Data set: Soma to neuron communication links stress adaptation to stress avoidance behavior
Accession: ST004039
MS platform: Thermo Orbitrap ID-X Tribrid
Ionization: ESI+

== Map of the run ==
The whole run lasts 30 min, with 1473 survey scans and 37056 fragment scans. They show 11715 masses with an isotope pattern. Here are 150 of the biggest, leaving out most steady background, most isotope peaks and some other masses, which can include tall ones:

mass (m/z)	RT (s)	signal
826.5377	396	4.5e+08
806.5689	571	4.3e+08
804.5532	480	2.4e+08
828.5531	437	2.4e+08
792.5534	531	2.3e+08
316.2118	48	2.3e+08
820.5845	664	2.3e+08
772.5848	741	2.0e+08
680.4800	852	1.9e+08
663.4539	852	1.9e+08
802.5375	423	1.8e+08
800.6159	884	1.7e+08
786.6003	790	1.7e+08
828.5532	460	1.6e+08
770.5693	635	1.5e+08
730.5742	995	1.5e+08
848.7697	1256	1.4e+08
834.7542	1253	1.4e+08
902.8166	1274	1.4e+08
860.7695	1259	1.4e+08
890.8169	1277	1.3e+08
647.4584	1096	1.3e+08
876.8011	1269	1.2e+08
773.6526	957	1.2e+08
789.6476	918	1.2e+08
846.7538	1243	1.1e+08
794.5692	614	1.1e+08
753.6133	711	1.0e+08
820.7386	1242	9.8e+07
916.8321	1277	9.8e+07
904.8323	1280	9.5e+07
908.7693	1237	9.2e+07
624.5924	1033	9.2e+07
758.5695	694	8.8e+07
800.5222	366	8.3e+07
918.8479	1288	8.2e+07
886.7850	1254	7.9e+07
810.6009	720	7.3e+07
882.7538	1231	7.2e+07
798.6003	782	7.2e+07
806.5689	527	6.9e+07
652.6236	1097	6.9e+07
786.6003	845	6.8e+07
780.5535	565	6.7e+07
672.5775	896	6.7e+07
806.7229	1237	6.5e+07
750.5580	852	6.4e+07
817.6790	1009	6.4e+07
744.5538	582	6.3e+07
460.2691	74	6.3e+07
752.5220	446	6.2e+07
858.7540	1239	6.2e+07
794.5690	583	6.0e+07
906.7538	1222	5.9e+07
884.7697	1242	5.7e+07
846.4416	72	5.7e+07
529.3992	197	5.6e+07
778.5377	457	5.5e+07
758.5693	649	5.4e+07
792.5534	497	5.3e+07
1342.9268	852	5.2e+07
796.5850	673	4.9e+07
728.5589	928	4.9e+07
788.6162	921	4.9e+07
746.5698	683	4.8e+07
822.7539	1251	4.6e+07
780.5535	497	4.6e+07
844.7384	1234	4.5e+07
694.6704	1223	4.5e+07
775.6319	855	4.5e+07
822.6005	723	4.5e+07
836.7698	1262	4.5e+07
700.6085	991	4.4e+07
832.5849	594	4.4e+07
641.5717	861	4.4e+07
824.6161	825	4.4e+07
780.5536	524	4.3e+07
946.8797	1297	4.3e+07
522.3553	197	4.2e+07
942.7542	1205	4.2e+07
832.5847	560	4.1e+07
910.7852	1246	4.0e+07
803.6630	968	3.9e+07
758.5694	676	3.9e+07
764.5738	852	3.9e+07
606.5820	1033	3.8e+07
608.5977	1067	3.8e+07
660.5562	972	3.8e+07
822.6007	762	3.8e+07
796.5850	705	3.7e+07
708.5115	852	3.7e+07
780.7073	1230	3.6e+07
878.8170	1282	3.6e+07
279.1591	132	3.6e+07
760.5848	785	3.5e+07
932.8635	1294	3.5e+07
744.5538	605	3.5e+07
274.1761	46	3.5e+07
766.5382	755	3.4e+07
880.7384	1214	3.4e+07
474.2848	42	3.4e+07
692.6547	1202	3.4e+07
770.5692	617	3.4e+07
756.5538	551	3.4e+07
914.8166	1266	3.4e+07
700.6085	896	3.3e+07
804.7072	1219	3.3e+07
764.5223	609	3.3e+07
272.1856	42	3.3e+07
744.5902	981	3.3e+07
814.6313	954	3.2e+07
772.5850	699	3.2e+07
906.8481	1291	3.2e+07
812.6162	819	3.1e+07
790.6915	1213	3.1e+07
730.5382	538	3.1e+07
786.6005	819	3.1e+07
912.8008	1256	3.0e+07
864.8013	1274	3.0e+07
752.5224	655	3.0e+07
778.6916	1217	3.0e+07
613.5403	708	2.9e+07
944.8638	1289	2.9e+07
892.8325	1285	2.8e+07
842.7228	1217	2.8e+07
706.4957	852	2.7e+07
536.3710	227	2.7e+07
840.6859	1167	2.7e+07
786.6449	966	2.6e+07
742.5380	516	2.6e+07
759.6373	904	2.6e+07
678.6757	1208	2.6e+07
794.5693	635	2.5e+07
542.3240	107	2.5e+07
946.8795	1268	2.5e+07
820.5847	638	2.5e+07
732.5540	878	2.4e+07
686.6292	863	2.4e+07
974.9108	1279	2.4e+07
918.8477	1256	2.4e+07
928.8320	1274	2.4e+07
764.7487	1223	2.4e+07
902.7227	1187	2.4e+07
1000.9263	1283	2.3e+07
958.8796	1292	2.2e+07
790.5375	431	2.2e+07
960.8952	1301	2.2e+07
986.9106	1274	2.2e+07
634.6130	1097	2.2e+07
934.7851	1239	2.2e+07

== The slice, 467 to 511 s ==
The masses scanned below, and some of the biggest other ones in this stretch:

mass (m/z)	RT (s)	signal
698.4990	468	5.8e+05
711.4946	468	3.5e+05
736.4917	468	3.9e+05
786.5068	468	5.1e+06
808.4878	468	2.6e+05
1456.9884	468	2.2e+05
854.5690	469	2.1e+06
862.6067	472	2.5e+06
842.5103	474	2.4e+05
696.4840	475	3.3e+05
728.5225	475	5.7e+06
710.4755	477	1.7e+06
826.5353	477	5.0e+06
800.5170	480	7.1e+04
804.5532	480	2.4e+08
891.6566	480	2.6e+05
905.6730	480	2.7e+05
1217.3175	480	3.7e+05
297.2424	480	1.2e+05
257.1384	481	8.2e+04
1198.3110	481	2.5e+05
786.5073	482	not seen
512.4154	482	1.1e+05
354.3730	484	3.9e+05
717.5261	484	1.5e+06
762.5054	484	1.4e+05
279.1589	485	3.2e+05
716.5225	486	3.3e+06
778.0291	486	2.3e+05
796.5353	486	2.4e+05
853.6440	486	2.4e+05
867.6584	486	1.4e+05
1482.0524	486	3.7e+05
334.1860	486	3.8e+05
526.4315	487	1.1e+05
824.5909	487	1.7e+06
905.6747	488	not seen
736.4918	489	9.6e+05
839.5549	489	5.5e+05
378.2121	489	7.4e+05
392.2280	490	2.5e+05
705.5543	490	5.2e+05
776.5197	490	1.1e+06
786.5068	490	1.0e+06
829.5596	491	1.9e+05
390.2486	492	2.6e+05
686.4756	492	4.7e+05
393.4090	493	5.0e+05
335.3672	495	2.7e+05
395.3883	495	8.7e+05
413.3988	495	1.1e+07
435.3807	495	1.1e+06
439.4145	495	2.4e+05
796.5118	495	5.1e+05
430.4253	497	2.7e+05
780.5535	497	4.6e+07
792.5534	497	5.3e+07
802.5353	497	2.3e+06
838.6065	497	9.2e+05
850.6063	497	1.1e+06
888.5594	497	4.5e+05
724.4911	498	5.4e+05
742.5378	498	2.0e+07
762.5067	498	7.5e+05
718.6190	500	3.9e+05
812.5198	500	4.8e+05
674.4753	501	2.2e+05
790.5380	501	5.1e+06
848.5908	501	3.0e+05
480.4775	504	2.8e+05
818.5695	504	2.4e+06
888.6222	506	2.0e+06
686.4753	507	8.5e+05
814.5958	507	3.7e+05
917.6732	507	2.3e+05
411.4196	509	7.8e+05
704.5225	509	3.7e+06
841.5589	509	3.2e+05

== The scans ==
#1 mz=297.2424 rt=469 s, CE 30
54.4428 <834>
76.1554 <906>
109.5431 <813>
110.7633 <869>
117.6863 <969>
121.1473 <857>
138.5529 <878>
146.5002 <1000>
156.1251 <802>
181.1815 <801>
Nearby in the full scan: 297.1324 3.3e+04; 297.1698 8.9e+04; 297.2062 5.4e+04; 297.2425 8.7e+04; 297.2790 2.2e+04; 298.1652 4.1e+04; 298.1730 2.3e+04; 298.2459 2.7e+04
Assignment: The ion is C18H33O3+. A better scan would help confirm this. Much of the strong signal is not assigned to this ion. The spectrum may be mixed.

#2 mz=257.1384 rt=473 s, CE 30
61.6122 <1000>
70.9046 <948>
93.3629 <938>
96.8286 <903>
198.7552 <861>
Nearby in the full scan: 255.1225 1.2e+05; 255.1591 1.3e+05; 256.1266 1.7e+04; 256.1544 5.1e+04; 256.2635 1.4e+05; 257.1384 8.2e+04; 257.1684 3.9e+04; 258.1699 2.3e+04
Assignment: Best ion formula, uncertain: C13H21O5+. Another ion of the same compound would help confirm this. Much of the strong signal is not assigned to this ion.

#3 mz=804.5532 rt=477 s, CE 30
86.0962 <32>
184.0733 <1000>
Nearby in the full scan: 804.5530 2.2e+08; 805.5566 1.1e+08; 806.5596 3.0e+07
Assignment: [M+H]+ of PC 38:7, C46H78NO8P. Estimated probability 1.00.

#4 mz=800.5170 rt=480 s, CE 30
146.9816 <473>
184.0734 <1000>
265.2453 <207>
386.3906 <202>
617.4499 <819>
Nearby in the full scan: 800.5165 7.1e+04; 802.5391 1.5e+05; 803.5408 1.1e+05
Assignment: Best ion formula, uncertain: C44H76NNaO8P+. A better scan would help confirm this. Estimated probability 0.87.

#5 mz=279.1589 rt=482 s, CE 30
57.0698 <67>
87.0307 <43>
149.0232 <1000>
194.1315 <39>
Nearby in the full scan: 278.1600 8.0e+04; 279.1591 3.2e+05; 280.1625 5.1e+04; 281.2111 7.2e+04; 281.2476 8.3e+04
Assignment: Assigned product ions: 149.0232 C8H5O3+, 57.0698 C4H9+. Ion C16H23O4+, likely [M+H]+ of C16H22O4; structure open. Estimated probability 0.81. Class: Benzene and substituted derivatives.

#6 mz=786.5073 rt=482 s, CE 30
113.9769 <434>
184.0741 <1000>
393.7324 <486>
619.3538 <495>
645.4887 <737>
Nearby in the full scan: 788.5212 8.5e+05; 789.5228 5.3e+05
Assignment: Mass differences fit C2H8NO4P to 645.4887. The ion is C45H73NO8P+. A better scan would help confirm this.

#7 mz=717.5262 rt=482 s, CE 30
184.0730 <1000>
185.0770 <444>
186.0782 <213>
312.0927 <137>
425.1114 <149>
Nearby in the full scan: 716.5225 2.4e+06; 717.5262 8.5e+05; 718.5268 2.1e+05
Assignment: Best ion formula, uncertain: C39H75NO8P+.

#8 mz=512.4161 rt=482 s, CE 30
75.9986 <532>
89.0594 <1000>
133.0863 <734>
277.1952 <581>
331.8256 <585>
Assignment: Fragment formulas: 133.0863 C6H13O3+, 89.0594 C4H9O2+. Ion C26H58NO8+, likely [M+NH4]+ of C26H54O8; structure open. Estimated probability 0.72.
Structure candidates for C26H54O8 [M+NH4]+, most likely first:
- 0.26 Dodecylheptaglycol, CCCCCCCCCCCCOCCOCCOCCOCCOCCOCCOCCO
- 0.08 CCCCCCOCCOCCOCCOCCOCCOCCOCCOCCCCCC
- 0.07 CCCCCCCOCCOCCOCCOCCOCCOCCOCCOCCCCC
- 0.59 none of these

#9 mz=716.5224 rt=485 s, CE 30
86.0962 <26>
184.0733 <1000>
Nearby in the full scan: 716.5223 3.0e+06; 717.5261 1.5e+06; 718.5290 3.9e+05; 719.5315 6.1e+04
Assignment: Ion C39H75NO8P+, likely [M+H]+ of C39H74NO8P; structure open. Estimated probability 0.97.

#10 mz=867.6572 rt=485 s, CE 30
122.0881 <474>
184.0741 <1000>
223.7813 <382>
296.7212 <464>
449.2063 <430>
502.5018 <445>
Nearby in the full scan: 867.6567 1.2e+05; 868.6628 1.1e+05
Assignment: Best ion formula, uncertain: C49H92N2O8P+. A better scan would help confirm this.

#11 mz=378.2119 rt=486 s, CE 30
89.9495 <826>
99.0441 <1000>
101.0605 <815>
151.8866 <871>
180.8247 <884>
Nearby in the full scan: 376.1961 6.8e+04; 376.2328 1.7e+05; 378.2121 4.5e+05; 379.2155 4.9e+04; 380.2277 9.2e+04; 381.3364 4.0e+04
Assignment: Best ion formula, uncertain: C17H32NO8+. A better scan would help confirm this. Much of the strong signal is not assigned to this ion.

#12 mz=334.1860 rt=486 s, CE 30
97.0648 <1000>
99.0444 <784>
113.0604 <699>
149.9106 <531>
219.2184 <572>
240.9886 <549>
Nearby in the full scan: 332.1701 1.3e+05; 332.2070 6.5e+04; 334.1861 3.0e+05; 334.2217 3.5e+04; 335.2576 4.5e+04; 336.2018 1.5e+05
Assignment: Ion C15H28NO7+, likely [M+NH4]+ of C15H24O7; structure open. A better scan would help confirm this. Estimated probability 0.75.

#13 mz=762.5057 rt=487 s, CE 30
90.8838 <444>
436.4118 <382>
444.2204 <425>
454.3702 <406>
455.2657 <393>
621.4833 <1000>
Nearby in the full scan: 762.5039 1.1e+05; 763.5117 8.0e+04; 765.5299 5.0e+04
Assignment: PE 38:7, C43H72NO8P, [M+H]+; phosphatidylethanolamine by its class-specific fragments.

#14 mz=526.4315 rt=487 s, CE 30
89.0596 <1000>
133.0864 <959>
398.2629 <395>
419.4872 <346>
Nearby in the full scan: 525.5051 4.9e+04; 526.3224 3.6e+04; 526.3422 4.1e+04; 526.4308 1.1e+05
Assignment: Best ion formula, uncertain: C27H60NO8+. Estimated probability 0.62.

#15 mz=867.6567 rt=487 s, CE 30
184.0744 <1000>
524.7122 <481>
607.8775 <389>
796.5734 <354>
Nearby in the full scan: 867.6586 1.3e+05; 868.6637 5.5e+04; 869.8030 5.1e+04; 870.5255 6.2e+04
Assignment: Best ion formula, uncertain: C49H92N2O8P+.

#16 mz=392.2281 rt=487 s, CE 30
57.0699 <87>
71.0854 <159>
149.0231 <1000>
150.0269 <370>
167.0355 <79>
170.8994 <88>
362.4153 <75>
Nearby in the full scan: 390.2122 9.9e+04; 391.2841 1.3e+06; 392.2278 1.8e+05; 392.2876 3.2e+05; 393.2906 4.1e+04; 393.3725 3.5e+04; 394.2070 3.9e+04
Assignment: Best ion formula, uncertain: C18H34NO8+. Another ion of the same compound would help confirm this. Estimated probability 0.62. The spectrum may be mixed.

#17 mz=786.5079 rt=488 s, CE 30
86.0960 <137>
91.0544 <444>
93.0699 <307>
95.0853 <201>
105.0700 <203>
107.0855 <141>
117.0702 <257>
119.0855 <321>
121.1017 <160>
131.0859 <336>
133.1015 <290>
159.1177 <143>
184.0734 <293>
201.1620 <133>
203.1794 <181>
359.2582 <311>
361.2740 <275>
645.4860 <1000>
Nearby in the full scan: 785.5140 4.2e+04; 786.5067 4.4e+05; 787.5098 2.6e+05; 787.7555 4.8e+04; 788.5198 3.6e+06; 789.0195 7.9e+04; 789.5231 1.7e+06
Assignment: Assigned ions: 131.0859 C10H11+, 91.0544 C7H7+. The ion is C45H73NO8P+. Estimated probability 1.00. Class: Glycerophospholipids.

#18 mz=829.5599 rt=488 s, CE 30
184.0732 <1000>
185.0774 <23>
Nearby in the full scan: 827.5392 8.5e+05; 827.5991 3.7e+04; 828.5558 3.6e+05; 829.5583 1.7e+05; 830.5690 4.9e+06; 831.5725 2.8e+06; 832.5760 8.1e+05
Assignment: Tentatively the lipid PC 40:9 (C48H78NO8P, [M+H]+). What was isolated is the M+1 isotope of that ion. Estimated probability 0.62.

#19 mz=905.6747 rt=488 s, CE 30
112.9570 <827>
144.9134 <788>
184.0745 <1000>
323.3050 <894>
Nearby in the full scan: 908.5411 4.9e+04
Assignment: Ion C52H94N2O8P+, likely [M+NH4]+ of C52H90NO8P; structure open. Estimated probability 0.72.

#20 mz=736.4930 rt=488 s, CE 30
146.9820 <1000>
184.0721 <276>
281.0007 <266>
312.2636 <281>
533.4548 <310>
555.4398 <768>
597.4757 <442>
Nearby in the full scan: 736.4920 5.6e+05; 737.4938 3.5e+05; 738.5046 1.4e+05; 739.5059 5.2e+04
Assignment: Best ion formula, uncertain: C41H71NO8P+. A better scan would help confirm this. Estimated probability 0.81.

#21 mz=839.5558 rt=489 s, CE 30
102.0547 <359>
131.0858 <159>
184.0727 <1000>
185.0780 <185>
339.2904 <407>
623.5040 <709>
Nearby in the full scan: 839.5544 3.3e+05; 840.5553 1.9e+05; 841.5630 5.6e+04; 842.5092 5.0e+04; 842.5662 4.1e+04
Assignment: Best ion formula, uncertain: C45H80N2O10P+. Another ion of the same compound would help confirm this. Estimated probability 0.57.

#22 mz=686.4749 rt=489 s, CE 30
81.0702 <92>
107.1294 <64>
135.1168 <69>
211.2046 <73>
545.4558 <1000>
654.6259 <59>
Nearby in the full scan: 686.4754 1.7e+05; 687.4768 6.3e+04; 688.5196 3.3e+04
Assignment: Peaks explained: 545.4558 C35H61O4+, 81.0702 C6H9+. [M+H]+ of PE 32:3, C37H68NO8P (rule-based lipid annotation).

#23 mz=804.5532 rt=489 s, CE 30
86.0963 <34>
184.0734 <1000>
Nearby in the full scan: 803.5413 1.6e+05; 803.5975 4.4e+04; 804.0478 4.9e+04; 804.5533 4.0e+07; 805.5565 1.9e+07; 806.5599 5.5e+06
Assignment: [M+H]+ of PC 38:7, C46H78NO8P. Estimated probability 1.00.

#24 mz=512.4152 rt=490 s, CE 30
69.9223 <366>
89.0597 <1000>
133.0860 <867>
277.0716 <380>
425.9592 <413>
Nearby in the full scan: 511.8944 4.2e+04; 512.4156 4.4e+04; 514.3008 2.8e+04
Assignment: Fragments: 133.0860 C6H13O3+, 89.0597 C4H9O2+. Ion C26H58NO8+, likely [M+NH4]+ of C26H54O8; structure open. Estimated probability 0.72.
Structure candidates for C26H54O8 [M+NH4]+, most likely first:
- 0.27 Dodecylheptaglycol, CCCCCCCCCCCCOCCOCCOCCOCCOCCOCCOCCO
- 0.09 CCCCCCOCCOCCOCCOCCOCCOCCOCCOCCCCCC
- 0.06 CCCCCCCOCCOCCOCCOCCOCCOCCOCCOCCCCC
- 0.58 none of these

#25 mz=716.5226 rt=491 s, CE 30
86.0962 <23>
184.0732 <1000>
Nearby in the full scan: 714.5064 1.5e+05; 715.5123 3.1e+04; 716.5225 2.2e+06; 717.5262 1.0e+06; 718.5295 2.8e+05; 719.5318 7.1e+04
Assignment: Ion C39H75NO8P+, likely [M+H]+ of C39H74NO8P; structure open. Estimated probability 0.97.

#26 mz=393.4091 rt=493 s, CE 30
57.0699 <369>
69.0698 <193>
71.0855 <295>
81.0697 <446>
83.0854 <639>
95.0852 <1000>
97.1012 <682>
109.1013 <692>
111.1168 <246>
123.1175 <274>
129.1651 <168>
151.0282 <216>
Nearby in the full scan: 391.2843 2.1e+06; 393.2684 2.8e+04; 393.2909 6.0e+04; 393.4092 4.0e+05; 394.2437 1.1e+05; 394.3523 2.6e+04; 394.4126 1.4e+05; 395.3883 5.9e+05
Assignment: Fragments: 109.1013 C8H13+, 97.1012 C7H13+, 95.0852 C7H11+, 83.0854 C6H11+, 81.0697 C6H9+, 57.0699 C4H9+. Best ion formula, uncertain: C27H53O+. Estimated probability 0.71.

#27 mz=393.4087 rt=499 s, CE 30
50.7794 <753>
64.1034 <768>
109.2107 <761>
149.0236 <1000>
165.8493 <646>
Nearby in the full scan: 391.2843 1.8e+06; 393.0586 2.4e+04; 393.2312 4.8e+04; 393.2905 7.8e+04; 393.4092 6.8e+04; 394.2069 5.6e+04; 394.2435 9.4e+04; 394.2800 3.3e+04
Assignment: Best ion formula, uncertain: C27H53O+. A better scan would help confirm this. Much of the strong signal is not assigned to this ion. The spectrum may be mixed.

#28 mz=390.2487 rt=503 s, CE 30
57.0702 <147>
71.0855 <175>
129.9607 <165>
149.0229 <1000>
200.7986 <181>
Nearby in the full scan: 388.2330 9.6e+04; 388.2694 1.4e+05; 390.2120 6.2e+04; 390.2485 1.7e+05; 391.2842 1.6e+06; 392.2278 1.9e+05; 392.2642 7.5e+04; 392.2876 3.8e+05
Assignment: Fragments with one fitting formula: 71.0855 C5H11+, 57.0702 C4H9+.

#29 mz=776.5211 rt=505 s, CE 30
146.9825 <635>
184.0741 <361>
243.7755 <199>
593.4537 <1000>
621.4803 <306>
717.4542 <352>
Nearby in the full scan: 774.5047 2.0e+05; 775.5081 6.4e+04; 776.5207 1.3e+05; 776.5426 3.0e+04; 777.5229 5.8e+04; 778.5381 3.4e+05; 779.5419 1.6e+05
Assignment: The ion is C44H75NO8P+. A better scan would help confirm this.

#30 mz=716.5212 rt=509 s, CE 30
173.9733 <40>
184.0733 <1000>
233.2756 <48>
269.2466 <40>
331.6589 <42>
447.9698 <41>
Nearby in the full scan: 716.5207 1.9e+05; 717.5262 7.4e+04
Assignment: Fragment formulas: 269.2466 C17H33O2+, 184.0733 C5H15NO4P+. Best ion formula, uncertain: C39H75NO8P+. Estimated probability 0.55.

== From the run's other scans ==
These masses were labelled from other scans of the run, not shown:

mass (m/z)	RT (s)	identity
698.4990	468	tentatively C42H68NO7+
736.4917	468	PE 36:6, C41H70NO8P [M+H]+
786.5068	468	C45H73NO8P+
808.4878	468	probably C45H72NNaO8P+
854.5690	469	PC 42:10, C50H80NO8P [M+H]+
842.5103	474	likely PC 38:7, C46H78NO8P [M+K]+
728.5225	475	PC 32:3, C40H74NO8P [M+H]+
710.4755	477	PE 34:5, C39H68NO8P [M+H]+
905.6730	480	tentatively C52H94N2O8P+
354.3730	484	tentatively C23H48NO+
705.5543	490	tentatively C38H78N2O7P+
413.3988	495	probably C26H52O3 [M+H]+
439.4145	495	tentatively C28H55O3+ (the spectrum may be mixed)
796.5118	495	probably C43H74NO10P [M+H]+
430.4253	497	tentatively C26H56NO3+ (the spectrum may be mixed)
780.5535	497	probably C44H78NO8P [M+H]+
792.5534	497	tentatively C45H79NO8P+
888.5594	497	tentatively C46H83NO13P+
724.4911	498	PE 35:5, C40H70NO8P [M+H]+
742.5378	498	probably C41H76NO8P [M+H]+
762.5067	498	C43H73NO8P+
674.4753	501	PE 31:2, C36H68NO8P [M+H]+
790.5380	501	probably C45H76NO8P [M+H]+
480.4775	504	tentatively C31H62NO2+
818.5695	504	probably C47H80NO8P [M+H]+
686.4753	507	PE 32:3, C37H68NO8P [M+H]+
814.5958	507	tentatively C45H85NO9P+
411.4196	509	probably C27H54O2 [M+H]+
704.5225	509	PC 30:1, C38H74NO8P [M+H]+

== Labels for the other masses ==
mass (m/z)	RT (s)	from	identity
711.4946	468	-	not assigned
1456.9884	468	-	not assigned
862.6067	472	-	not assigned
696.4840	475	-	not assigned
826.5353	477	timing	probably [M+Na]+ of the molecule that gives 804.5532 (PC 38:7)
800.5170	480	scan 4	tentatively C44H76NNaO8P+
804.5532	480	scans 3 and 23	PC 38:7, C46H78NO8P [M+H]+
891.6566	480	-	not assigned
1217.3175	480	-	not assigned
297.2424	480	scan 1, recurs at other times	probably C18H33O3+ (the spectrum may be mixed) (perhaps background, or a peak's tail)
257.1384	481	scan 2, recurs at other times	tentatively C13H21O5+ (the spectrum may be mixed) (perhaps background, or a peak's tail)
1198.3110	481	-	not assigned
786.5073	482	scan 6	probably C45H73NO8P+ (not in the survey scan, so doubtful)
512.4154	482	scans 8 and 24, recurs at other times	probably C26H54O8 [M+NH4]+ (perhaps background, or a peak's tail)
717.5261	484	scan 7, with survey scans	probably an isotope peak of 716.5225
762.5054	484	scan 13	PE 38:7, C43H72NO8P [M+H]+
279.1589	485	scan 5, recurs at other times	probably C16H22O4 [M+H]+ (perhaps background, or a peak's tail)
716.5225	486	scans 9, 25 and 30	probably C39H74NO8P [M+H]+
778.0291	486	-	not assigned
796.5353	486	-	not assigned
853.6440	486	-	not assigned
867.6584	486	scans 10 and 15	tentatively C49H92N2O8P+
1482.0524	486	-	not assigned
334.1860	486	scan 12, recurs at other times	probably C15H24O7 [M+NH4]+ (perhaps background, or a peak's tail)
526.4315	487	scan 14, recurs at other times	tentatively C27H60NO8+ (perhaps background, or a peak's tail)
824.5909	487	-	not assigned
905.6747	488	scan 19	probably C52H90NO8P [M+NH4]+ (not in the survey scan, so doubtful)
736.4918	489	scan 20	tentatively C41H71NO8P+
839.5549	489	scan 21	tentatively C45H80N2O10P+
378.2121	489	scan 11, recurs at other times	tentatively C17H32NO8+ (the spectrum may be mixed) (perhaps background, or a peak's tail)
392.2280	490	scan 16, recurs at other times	tentatively C18H34NO8+ (the spectrum may be mixed) (perhaps background, or a peak's tail)
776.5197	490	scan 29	probably C44H75NO8P+
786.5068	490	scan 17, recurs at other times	C45H73NO8P+ (perhaps background, or a peak's tail)
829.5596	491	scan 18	perhaps an isotope peak of C48H79NO8P+
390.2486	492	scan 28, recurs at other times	not assigned (perhaps background, or a peak's tail)
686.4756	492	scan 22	PE 32:3, C37H68NO8P [M+H]+
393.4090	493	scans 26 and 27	tentatively C27H53O+
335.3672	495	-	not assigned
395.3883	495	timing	probably [M+H-H2O]+ of the molecule that gives 413.3988 (C26H52O3)
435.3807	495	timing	probably [M+Na]+ of the molecule that gives 413.3988 (C26H52O3)
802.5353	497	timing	probably [M+Na]+ of the molecule that gives 780.5535 (C44H78NO8P)
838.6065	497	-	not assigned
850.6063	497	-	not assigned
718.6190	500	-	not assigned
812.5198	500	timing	probably [M+Na]+ of the molecule that gives 790.5380 (C45H76NO8P)
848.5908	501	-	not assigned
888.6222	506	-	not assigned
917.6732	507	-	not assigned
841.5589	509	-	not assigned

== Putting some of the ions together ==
- At 480 s, 2 masses probably come from one molecule, PC 38:7 (C46H78NO8P): 804.5532 [M+H]+ and 826.5353 [M+Na]+.
- At 495 s, 3 masses probably come from one molecule, C26H52O3: 413.3988 [M+H]+, 435.3807 [M+Na]+ and 395.3883 [M+H-H2O]+.
- At 497 s, 2 masses probably come from one molecule, C44H78NO8P: 780.5535 [M+H]+ and 802.5353 [M+Na]+.
- At 501 s, 2 masses probably come from one molecule, C45H76NO8P: 790.5380 [M+H]+ and 812.5198 [M+Na]+.